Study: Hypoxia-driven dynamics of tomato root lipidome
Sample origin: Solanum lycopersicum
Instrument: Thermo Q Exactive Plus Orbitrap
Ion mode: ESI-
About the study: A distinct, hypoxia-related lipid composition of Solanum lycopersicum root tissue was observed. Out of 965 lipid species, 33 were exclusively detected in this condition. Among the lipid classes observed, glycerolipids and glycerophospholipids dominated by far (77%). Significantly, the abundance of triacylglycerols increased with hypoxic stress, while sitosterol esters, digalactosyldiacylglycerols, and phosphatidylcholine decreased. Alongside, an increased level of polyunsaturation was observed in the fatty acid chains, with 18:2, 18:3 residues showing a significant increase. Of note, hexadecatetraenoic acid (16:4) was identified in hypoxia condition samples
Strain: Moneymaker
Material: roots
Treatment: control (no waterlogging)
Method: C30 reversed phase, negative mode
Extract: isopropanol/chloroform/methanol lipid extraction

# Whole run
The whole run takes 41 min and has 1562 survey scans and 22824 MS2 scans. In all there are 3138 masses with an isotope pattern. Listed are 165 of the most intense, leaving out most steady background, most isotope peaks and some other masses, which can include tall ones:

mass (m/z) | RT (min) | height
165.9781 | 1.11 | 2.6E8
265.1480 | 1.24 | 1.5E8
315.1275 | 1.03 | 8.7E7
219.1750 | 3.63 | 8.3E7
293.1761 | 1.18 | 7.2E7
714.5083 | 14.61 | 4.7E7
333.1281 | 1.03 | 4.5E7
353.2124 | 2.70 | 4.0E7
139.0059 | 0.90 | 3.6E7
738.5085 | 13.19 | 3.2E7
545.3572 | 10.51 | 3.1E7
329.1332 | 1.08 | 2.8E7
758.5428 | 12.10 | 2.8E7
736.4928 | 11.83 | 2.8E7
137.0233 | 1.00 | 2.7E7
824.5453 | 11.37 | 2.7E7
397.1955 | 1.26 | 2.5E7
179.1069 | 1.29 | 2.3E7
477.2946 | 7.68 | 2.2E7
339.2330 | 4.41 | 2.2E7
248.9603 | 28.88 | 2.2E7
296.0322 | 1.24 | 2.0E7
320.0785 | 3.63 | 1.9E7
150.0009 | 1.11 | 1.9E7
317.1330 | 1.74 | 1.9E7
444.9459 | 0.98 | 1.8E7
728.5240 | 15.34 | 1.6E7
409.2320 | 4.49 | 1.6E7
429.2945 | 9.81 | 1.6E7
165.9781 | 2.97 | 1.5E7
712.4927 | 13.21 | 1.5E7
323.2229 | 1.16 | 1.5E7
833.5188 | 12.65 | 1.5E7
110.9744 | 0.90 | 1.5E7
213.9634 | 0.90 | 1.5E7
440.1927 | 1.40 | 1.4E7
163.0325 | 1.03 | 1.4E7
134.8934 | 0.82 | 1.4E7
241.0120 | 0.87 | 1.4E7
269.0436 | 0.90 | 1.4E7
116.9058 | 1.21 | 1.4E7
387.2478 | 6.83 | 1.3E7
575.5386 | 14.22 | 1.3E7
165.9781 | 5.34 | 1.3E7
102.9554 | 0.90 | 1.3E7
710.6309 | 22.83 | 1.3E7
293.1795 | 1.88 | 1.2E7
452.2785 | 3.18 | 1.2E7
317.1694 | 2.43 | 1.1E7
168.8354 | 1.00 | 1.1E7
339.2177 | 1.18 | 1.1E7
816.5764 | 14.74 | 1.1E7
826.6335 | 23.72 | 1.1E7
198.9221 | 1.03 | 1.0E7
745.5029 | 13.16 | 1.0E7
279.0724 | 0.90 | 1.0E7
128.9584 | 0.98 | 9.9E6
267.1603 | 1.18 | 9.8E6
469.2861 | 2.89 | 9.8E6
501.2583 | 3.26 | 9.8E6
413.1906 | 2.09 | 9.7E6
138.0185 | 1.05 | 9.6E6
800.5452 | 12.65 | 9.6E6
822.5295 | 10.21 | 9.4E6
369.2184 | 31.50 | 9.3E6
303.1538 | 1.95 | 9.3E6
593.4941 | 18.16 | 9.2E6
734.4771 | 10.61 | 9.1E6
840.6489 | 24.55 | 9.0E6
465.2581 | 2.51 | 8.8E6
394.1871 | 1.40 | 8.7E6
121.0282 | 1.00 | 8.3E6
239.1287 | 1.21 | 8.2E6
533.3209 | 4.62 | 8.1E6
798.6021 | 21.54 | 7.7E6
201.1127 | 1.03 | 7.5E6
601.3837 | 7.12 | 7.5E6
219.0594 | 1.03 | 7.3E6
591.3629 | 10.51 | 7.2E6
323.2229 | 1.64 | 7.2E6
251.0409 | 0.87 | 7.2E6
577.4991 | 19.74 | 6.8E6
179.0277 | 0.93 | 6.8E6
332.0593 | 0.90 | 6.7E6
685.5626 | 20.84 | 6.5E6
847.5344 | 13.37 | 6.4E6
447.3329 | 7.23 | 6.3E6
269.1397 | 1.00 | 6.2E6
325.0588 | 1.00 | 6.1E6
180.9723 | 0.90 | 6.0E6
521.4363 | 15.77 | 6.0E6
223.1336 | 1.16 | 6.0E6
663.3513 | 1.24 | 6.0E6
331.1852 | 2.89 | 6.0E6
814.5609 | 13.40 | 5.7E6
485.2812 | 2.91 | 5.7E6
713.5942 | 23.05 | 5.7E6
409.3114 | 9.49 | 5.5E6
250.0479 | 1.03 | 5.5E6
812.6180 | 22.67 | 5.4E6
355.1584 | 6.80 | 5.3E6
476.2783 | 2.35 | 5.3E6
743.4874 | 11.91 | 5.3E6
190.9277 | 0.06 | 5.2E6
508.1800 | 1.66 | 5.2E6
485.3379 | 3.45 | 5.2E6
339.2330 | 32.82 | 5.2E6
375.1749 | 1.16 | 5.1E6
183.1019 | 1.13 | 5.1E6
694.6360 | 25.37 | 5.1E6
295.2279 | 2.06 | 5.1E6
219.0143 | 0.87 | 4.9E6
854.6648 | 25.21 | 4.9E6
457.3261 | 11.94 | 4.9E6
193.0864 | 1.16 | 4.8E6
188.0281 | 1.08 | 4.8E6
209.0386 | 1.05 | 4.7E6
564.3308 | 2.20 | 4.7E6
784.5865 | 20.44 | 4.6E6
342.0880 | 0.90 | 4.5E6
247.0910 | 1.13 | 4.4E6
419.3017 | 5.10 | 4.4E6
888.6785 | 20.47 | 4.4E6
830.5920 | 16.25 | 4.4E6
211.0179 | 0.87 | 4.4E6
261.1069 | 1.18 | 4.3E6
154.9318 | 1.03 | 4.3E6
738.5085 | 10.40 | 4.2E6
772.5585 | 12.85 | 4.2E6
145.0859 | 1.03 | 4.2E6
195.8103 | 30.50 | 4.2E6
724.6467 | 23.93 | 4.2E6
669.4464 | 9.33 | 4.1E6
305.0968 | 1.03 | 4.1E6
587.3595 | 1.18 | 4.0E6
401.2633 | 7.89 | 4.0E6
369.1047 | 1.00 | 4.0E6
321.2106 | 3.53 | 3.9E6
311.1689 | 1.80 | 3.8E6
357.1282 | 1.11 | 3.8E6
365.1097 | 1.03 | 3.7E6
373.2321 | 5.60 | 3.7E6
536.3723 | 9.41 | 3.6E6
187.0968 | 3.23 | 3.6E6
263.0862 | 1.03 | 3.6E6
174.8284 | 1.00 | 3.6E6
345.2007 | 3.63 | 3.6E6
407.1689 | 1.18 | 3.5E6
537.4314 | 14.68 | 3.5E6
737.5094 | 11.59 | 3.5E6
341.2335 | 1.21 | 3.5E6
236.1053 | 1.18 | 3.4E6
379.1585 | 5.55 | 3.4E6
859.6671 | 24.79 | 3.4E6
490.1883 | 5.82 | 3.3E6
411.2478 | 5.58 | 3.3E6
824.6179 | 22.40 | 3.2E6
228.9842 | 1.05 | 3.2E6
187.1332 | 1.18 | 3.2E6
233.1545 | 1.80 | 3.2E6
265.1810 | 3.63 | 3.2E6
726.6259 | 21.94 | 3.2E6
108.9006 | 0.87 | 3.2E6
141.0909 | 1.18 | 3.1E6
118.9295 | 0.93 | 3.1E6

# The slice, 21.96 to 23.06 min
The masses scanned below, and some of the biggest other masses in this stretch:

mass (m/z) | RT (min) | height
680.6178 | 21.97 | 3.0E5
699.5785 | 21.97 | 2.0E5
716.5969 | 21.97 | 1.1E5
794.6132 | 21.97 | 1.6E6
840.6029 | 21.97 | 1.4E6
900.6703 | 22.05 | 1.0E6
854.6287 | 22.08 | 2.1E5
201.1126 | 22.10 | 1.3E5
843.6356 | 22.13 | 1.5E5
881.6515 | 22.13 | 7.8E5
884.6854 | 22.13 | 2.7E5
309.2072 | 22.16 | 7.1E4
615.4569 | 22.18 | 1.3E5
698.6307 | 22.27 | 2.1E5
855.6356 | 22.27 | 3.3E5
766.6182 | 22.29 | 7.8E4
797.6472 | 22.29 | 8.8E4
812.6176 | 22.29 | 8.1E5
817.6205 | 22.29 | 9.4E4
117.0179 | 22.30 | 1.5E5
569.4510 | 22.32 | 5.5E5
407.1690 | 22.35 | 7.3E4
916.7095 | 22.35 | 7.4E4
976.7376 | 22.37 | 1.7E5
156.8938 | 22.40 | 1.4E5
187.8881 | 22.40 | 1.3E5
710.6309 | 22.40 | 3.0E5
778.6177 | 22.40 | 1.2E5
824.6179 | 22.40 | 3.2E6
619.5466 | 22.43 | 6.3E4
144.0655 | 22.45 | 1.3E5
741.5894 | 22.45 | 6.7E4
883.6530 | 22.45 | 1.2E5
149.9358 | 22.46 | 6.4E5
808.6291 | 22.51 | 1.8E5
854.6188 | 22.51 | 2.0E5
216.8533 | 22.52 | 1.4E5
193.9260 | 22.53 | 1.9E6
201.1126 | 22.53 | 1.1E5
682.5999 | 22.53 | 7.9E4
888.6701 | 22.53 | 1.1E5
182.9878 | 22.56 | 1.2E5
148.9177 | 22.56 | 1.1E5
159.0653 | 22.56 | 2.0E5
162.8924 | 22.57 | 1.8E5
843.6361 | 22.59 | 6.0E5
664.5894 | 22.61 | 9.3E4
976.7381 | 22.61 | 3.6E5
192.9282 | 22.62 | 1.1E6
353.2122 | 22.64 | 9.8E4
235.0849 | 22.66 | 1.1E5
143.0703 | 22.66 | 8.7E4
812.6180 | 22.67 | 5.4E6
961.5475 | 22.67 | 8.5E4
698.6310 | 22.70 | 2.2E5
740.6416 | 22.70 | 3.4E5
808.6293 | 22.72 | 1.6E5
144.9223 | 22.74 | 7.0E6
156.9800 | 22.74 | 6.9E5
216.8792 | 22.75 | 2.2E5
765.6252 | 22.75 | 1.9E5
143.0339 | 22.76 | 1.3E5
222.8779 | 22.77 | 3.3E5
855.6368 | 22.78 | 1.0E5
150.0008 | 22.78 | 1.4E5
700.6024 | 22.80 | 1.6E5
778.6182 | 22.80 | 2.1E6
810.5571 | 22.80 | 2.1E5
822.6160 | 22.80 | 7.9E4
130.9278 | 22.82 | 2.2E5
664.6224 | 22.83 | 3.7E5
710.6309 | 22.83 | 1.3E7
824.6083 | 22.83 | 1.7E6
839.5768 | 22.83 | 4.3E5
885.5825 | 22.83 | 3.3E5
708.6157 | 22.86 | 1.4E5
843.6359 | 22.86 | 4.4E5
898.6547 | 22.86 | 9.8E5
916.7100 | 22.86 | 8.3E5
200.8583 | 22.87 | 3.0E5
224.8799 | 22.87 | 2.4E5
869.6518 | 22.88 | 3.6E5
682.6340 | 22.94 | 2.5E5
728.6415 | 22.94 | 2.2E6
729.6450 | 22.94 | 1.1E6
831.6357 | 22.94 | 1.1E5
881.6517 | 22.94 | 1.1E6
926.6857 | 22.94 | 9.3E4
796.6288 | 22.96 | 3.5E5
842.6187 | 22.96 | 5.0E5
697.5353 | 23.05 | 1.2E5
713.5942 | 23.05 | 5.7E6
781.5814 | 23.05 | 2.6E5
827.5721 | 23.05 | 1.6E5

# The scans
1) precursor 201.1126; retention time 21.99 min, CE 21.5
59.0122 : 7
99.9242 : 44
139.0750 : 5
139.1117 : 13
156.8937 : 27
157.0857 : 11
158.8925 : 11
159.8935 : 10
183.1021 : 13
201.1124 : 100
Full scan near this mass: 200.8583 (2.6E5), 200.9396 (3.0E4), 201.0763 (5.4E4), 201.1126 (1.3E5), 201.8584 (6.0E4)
Ion formula probably C10H17O4-. This scan alone may not settle the call. The spectrum may be mixed.

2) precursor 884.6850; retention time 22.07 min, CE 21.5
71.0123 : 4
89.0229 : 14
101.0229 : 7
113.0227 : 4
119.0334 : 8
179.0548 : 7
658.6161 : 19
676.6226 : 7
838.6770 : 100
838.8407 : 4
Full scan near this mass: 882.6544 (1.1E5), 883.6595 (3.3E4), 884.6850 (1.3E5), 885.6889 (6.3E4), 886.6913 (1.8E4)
Composition C50H94NO11-; not identified further. (p = 0.97).
Peak formulas, by exact mass: m/z 658.6161 C43H80NO3-; m/z 838.6770 C49H92NO9-

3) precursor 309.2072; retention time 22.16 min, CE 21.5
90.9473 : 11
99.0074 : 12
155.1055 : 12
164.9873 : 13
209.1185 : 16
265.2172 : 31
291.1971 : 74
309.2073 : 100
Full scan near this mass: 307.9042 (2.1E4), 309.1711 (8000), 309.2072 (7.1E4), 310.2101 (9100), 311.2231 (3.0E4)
Ion formula probably C18H29O4-. (p = 0.87).
Peak formulas, by exact mass: m/z 209.1185 C12H17O3-; m/z 265.2172 C17H29O2-; m/z 291.1971 C18H27O3-; m/z 309.2073 C18H29O4- precursor

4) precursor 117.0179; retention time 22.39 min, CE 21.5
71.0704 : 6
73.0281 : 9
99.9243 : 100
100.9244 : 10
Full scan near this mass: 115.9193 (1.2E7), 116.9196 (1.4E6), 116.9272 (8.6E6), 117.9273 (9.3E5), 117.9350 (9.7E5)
Reads as inorganic or metal-containing ion. (p = 0.80) The spectrum may be mixed.

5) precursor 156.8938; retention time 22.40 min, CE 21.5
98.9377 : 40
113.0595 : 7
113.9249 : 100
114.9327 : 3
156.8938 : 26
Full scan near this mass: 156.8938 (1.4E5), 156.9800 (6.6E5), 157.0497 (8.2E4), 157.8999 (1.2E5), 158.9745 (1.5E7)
Reads as inorganic or metal-containing ion. (p = 0.80) The spectrum may be mixed.

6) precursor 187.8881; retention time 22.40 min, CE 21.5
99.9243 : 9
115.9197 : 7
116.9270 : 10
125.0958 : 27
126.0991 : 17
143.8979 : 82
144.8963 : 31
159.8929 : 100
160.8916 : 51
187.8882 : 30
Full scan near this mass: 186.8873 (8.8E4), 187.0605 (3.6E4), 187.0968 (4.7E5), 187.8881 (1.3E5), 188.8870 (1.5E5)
Reads as inorganic or metal-containing ion. (p = 0.80)

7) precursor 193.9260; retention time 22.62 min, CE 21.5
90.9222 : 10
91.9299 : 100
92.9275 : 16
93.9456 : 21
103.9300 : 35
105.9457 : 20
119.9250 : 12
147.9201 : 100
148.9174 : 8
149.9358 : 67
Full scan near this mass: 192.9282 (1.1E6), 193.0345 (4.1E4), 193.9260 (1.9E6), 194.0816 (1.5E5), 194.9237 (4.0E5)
Reads as inorganic or metal-containing ion. (p = 0.80)

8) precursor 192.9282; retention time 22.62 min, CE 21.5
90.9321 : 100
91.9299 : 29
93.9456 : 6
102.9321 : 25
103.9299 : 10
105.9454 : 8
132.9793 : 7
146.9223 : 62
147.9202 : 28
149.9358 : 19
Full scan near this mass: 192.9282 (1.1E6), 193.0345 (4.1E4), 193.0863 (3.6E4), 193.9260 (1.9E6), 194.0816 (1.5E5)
Reads as inorganic or metal-containing ion. (p = 0.80)

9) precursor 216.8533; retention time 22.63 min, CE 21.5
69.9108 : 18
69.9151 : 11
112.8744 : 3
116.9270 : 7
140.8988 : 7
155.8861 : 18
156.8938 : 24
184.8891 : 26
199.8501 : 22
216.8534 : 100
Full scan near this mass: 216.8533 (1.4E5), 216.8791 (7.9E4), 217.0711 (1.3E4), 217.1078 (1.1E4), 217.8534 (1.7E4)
Reads as inorganic or metal-containing ion. (p = 0.80)

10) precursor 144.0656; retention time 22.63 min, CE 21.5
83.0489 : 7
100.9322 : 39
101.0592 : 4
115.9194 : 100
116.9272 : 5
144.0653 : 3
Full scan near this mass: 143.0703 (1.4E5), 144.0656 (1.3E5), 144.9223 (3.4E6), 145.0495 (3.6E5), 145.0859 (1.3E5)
Reads as inorganic or metal-containing ion. (p = 0.80)

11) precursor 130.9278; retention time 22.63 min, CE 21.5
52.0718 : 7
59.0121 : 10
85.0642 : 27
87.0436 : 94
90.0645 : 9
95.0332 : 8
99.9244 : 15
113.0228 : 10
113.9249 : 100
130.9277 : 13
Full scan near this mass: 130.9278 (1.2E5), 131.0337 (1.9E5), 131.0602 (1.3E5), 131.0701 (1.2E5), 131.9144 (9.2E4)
Reads as inorganic or metal-containing ion. (p = 0.80) The spectrum may be mixed.

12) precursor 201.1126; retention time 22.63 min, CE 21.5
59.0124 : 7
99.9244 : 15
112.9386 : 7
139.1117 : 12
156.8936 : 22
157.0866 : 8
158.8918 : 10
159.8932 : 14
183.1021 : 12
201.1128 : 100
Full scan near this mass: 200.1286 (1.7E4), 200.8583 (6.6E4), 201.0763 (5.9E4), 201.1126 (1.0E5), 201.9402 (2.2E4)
Ion C10H17O4-, likely [M-H]- of C10H18O4; structure open. The spectrum may be mixed.

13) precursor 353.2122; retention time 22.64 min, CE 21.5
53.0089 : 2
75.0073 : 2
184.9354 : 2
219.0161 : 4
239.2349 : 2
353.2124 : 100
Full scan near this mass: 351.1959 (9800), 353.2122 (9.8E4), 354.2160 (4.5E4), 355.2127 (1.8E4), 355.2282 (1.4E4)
Ion formula probably C23H29O3-.

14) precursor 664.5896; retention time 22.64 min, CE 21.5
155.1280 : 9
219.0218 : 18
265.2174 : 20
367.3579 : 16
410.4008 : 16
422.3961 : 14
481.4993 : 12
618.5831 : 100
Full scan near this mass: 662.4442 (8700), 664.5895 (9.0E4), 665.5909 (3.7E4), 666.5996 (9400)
Ion formula probably C41H78NO5-. (p = 0.86).
Peak formulas, by exact mass: m/z 265.2174 C17H29O2-; m/z 367.3579 C24H47O2-; m/z 410.4008 C26H52NO2-; m/z 481.4993 C32H65O2-; m/z 618.5831 C40H76NO3-

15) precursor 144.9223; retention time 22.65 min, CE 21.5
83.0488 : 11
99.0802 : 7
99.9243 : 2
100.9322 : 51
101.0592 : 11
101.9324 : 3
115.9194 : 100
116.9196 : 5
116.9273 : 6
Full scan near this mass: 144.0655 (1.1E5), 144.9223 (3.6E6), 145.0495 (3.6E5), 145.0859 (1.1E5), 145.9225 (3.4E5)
Reads as inorganic or metal-containing ion. (p = 0.80)

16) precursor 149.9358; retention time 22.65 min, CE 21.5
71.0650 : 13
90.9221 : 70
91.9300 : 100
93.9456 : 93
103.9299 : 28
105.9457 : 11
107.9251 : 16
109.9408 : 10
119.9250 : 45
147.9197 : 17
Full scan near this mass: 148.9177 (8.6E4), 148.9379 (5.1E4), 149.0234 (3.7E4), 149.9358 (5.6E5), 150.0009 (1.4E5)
Reads as inorganic or metal-containing ion. (p = 0.80)

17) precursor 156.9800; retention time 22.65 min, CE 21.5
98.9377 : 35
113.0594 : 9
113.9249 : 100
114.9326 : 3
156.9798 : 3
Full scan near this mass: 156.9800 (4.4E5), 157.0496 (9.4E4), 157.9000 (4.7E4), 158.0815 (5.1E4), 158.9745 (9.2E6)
Reads as inorganic or metal-containing ion. (p = 0.80)

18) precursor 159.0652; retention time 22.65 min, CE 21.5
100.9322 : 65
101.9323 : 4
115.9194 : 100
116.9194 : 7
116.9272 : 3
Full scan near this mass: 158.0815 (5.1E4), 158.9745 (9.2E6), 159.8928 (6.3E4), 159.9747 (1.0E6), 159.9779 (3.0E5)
Reads as inorganic or metal-containing ion. (p = 0.80) The spectrum may be mixed.

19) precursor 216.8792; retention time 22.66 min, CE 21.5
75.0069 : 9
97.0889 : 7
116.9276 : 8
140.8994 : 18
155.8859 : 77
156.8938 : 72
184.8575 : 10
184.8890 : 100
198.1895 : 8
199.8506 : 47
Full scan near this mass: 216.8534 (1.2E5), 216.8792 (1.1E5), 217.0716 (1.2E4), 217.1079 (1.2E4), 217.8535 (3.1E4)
Reads as inorganic or metal-containing ion. (p = 0.80) The spectrum may be mixed.

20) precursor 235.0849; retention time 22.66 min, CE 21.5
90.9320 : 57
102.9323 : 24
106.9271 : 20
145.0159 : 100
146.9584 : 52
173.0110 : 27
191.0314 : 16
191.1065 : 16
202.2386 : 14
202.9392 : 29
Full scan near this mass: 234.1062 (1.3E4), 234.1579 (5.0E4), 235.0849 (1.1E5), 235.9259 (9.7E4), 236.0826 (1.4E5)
Reads as inorganic or metal-containing ion. This scan alone may not settle the call. (p = 0.78)

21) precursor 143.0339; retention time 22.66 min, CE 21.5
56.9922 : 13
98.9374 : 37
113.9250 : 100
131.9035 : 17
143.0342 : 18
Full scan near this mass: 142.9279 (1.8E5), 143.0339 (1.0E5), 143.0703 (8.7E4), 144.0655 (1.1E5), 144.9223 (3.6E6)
Reads as inorganic or metal-containing ion. This scan alone may not settle the call. (p = 0.78) The spectrum may be mixed.

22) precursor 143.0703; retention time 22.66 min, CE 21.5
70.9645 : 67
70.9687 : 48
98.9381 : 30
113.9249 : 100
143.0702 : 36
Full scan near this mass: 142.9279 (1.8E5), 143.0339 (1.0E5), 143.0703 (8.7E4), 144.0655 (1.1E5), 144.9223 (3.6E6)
Reads as inorganic or metal-containing ion. This scan alone may not settle the call. (p = 0.78) The spectrum may be mixed.

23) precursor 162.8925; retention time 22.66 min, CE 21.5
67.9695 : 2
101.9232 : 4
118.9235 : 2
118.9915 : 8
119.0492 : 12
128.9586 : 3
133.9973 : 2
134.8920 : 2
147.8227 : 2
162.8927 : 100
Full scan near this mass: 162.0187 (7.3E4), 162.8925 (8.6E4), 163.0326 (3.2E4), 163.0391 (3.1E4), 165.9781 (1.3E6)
Reads as inorganic or metal-containing ion. This scan alone may not settle the call. (p = 0.78) The spectrum may be mixed.

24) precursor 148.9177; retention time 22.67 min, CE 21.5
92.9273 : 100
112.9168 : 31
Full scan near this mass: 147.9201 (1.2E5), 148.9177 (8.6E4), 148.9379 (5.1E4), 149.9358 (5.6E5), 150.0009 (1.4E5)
Reads as inorganic or metal-containing ion. This scan alone may not settle the call. (p = 0.78) The spectrum may be mixed.

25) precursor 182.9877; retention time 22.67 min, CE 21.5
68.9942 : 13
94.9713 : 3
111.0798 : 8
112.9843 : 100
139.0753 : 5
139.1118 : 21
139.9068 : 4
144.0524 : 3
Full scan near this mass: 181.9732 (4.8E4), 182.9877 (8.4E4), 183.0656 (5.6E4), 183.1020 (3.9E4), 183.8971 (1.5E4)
Reads as inorganic or metal-containing ion. This scan alone may not settle the call. (p = 0.78) The spectrum may be mixed.

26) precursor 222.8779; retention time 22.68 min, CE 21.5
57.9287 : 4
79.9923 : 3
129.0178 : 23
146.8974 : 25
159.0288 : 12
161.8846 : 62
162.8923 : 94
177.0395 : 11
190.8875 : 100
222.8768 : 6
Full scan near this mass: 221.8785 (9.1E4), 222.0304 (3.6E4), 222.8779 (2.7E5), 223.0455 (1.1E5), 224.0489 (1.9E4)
Reads as inorganic or metal-containing ion. (p = 0.80)

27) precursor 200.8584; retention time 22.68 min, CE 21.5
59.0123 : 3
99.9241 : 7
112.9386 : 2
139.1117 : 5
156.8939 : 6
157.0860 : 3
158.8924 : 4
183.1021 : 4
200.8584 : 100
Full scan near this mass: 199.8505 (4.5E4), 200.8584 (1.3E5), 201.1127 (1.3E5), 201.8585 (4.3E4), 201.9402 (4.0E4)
Reads as inorganic or metal-containing ion. (p = 0.80) The spectrum may be mixed.

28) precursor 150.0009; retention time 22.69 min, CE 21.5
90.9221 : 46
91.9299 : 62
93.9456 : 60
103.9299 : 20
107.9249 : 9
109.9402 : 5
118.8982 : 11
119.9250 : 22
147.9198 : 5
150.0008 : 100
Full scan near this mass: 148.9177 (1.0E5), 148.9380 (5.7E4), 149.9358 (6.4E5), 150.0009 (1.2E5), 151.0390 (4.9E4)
Reads as inorganic or metal-containing ion. (p = 0.80) The spectrum may be mixed.

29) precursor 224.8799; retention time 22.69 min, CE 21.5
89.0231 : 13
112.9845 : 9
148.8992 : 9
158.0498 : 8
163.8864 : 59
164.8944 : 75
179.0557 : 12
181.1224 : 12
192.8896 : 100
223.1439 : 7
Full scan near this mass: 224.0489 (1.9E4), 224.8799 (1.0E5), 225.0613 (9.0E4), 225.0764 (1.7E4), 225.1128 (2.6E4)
Reads as inorganic or metal-containing ion. (p = 0.80) The spectrum may be mixed.

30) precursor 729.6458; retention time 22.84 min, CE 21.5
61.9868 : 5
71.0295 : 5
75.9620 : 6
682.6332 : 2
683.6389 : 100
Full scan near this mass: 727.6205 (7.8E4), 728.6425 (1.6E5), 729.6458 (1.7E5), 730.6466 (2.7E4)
Ion formula probably C43H86NO7-. What was isolated is the M+1 isotope of that ion.

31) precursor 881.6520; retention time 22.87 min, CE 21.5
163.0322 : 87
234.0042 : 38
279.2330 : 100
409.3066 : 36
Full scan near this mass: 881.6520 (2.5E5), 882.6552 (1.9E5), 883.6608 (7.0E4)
Tentatively CCCCCC=CCC=CCCCCCCCC(=O)OCC1OC(OC2CCC3(C)C(=CCC4C3CCC3(C)C(C(C)C=CC(CC)C(C)C)CCC43)C2)C(O)C(O)C1O or a related isomer (C53H88O7, [M+HCOO]-).

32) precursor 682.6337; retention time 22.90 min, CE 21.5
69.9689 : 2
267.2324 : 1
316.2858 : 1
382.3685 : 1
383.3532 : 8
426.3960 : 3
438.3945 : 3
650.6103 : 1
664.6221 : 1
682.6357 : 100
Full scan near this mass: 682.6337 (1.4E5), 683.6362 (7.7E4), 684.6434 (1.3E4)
Tentatively the lipid Cer 42:0;O4 (C42H85NO5, [M-H]-). (p = 0.52).
Peak formulas, by exact mass: m/z 267.2324 C17H31O2-; m/z 316.2858 C18H38NO3-; m/z 382.3685 C24H48NO2-; m/z 383.3532 C24H47O3-; m/z 426.3960 C26H52NO3-; m/z 438.3945 C27H52NO3-; m/z 650.6103 C41H80NO4-; m/z 682.6357 C42H84NO5- precursor

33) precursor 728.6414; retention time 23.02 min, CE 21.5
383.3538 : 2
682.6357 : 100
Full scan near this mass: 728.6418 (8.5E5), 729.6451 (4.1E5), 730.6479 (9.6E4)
Appears at about the same time as scan 32, and the two masses fit one molecule, C42H85NO5, as [M-H]- there and [M+HCOO]- here. So this ion is probably C43H86NO7-.
Peak formulas, by exact mass: m/z 682.6357 C42H84NO5-

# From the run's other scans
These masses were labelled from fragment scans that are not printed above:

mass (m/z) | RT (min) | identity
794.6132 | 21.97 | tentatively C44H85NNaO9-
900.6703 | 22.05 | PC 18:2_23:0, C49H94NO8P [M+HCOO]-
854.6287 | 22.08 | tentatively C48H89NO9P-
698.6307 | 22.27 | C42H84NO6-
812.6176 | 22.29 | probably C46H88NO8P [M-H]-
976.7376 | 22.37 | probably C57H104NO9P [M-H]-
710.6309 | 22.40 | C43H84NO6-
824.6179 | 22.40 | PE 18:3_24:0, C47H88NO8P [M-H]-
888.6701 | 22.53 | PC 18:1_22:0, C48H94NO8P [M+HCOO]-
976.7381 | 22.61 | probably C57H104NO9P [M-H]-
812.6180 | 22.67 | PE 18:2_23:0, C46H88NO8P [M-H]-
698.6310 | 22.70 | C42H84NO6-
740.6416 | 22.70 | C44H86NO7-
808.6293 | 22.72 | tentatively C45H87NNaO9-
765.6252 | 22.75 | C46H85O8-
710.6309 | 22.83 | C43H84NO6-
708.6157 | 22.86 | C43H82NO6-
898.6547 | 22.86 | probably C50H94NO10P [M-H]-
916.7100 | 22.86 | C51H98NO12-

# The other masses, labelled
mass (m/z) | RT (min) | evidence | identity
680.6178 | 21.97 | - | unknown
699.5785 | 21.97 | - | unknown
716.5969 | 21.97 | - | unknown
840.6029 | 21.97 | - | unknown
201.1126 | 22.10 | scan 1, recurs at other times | tentatively C10H17O4- (the spectrum may be mixed) (perhaps background, or a peak's tail)
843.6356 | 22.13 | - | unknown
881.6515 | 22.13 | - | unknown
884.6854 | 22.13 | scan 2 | C50H94NO11-
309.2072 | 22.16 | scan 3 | tentatively C18H29O4-
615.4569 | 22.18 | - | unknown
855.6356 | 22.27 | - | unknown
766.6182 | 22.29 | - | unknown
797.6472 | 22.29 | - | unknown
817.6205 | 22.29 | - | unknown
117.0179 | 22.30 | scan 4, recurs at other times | probably an inorganic or metal-containing ion (perhaps background, or a peak's tail)
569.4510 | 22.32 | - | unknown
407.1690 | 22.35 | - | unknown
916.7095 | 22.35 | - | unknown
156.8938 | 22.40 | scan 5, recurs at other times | probably an inorganic or metal-containing ion (perhaps background, or a peak's tail)
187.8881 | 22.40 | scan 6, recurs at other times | probably an inorganic or metal-containing ion (perhaps background, or a peak's tail)
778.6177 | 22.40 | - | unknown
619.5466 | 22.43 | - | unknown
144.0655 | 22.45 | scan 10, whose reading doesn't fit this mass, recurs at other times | unknown (perhaps background, or a peak's tail)
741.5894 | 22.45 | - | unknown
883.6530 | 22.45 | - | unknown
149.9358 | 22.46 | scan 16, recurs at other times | probably an inorganic or metal-containing ion (perhaps background, or a peak's tail)
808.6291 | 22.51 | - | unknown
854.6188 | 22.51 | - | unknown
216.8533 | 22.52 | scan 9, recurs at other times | probably an inorganic or metal-containing ion (perhaps background, or a peak's tail)
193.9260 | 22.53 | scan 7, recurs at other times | probably an inorganic or metal-containing ion (perhaps background, or a peak's tail)
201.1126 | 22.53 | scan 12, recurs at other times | probably C10H18O4 [M-H]- (the spectrum may be mixed) (perhaps background, or a peak's tail)
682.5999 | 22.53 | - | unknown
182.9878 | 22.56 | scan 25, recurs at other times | probably an inorganic or metal-containing ion (perhaps background, or a peak's tail)
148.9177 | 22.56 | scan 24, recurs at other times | probably an inorganic or metal-containing ion (perhaps background, or a peak's tail)
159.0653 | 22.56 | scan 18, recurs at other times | probably an inorganic or metal-containing ion (perhaps background, or a peak's tail)
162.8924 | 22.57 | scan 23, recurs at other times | probably an inorganic or metal-containing ion (perhaps background, or a peak's tail)
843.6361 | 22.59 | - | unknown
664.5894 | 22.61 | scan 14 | tentatively C41H78NO5-
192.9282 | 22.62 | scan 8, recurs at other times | probably an inorganic or metal-containing ion (perhaps background, or a peak's tail)
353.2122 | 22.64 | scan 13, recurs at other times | tentatively C23H29O3- (perhaps background, or a peak's tail)
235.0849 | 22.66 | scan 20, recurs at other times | probably an inorganic or metal-containing ion (perhaps background, or a peak's tail)
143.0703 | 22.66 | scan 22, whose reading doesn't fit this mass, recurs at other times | unknown (perhaps background, or a peak's tail)
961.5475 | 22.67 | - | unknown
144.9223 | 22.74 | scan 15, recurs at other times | probably an inorganic or metal-containing ion (perhaps background, or a peak's tail)
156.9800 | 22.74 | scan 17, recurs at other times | probably an inorganic or metal-containing ion (perhaps background, or a peak's tail)
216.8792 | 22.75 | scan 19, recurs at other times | probably an inorganic or metal-containing ion (perhaps background, or a peak's tail)
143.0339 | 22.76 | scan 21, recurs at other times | probably an inorganic or metal-containing ion (perhaps background, or a peak's tail)
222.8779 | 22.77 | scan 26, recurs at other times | probably an inorganic or metal-containing ion (perhaps background, or a peak's tail)
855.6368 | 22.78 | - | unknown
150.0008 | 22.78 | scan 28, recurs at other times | probably an inorganic or metal-containing ion (perhaps background, or a peak's tail)
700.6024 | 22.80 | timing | probably [M+Cl]- of the molecule that gives 710.6309 (C42H83NO4)
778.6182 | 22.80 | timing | probably [M+HCOO+HCOONa]- of the molecule that gives 710.6309 (C42H83NO4)
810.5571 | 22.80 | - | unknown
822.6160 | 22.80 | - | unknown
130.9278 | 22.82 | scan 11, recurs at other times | probably an inorganic or metal-containing ion (perhaps background, or a peak's tail)
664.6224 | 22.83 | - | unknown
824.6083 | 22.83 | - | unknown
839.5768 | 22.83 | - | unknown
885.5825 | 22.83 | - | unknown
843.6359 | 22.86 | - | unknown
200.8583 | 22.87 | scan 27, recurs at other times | probably an inorganic or metal-containing ion (perhaps background, or a peak's tail)
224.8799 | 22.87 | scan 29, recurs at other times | probably an inorganic or metal-containing ion (perhaps background, or a peak's tail)
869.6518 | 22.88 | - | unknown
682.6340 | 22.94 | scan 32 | tentatively Cer 42:0;O4, C42H85NO5 [M-H]-
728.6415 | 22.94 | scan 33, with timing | probably [M+HCOO]- of the molecule that gives 682.6340 (tentatively Cer 42:0;O4)
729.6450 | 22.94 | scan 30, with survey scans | probably an isotope peak of 728.6415
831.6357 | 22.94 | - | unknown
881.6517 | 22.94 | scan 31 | tentatively CCCCCC=CCC=CCCCCCCCC(=O)OCC1OC(OC2CCC3(C)C(=CCC4C3CCC3(C)C(C(C)C=CC(CC)C(C)C)CCC43)C2)C(O)C(O)C1O or an isomer, C53H88O7 [M+HCOO]-
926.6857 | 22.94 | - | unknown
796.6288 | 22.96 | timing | probably [M+CF3COO]- of the molecule that gives 682.6340 (tentatively Cer 42:0;O4)
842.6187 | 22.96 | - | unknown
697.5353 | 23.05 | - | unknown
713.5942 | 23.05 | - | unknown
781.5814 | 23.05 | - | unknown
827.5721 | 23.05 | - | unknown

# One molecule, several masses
- At 22.83 min, 3 masses probably come from one molecule, C42H83NO4: 710.6309 [M+HCOO]-, 700.6024 [M+Cl]- and 778.6182 [M+HCOO+HCOONa]-.
- At 22.94 min, 3 masses probably come from one molecule, tentatively Cer 42:0;O4 (C42H85NO5): 682.6340 [M-H]-, 728.6415 [M+HCOO]- and 796.6288 [M+CF3COO]-.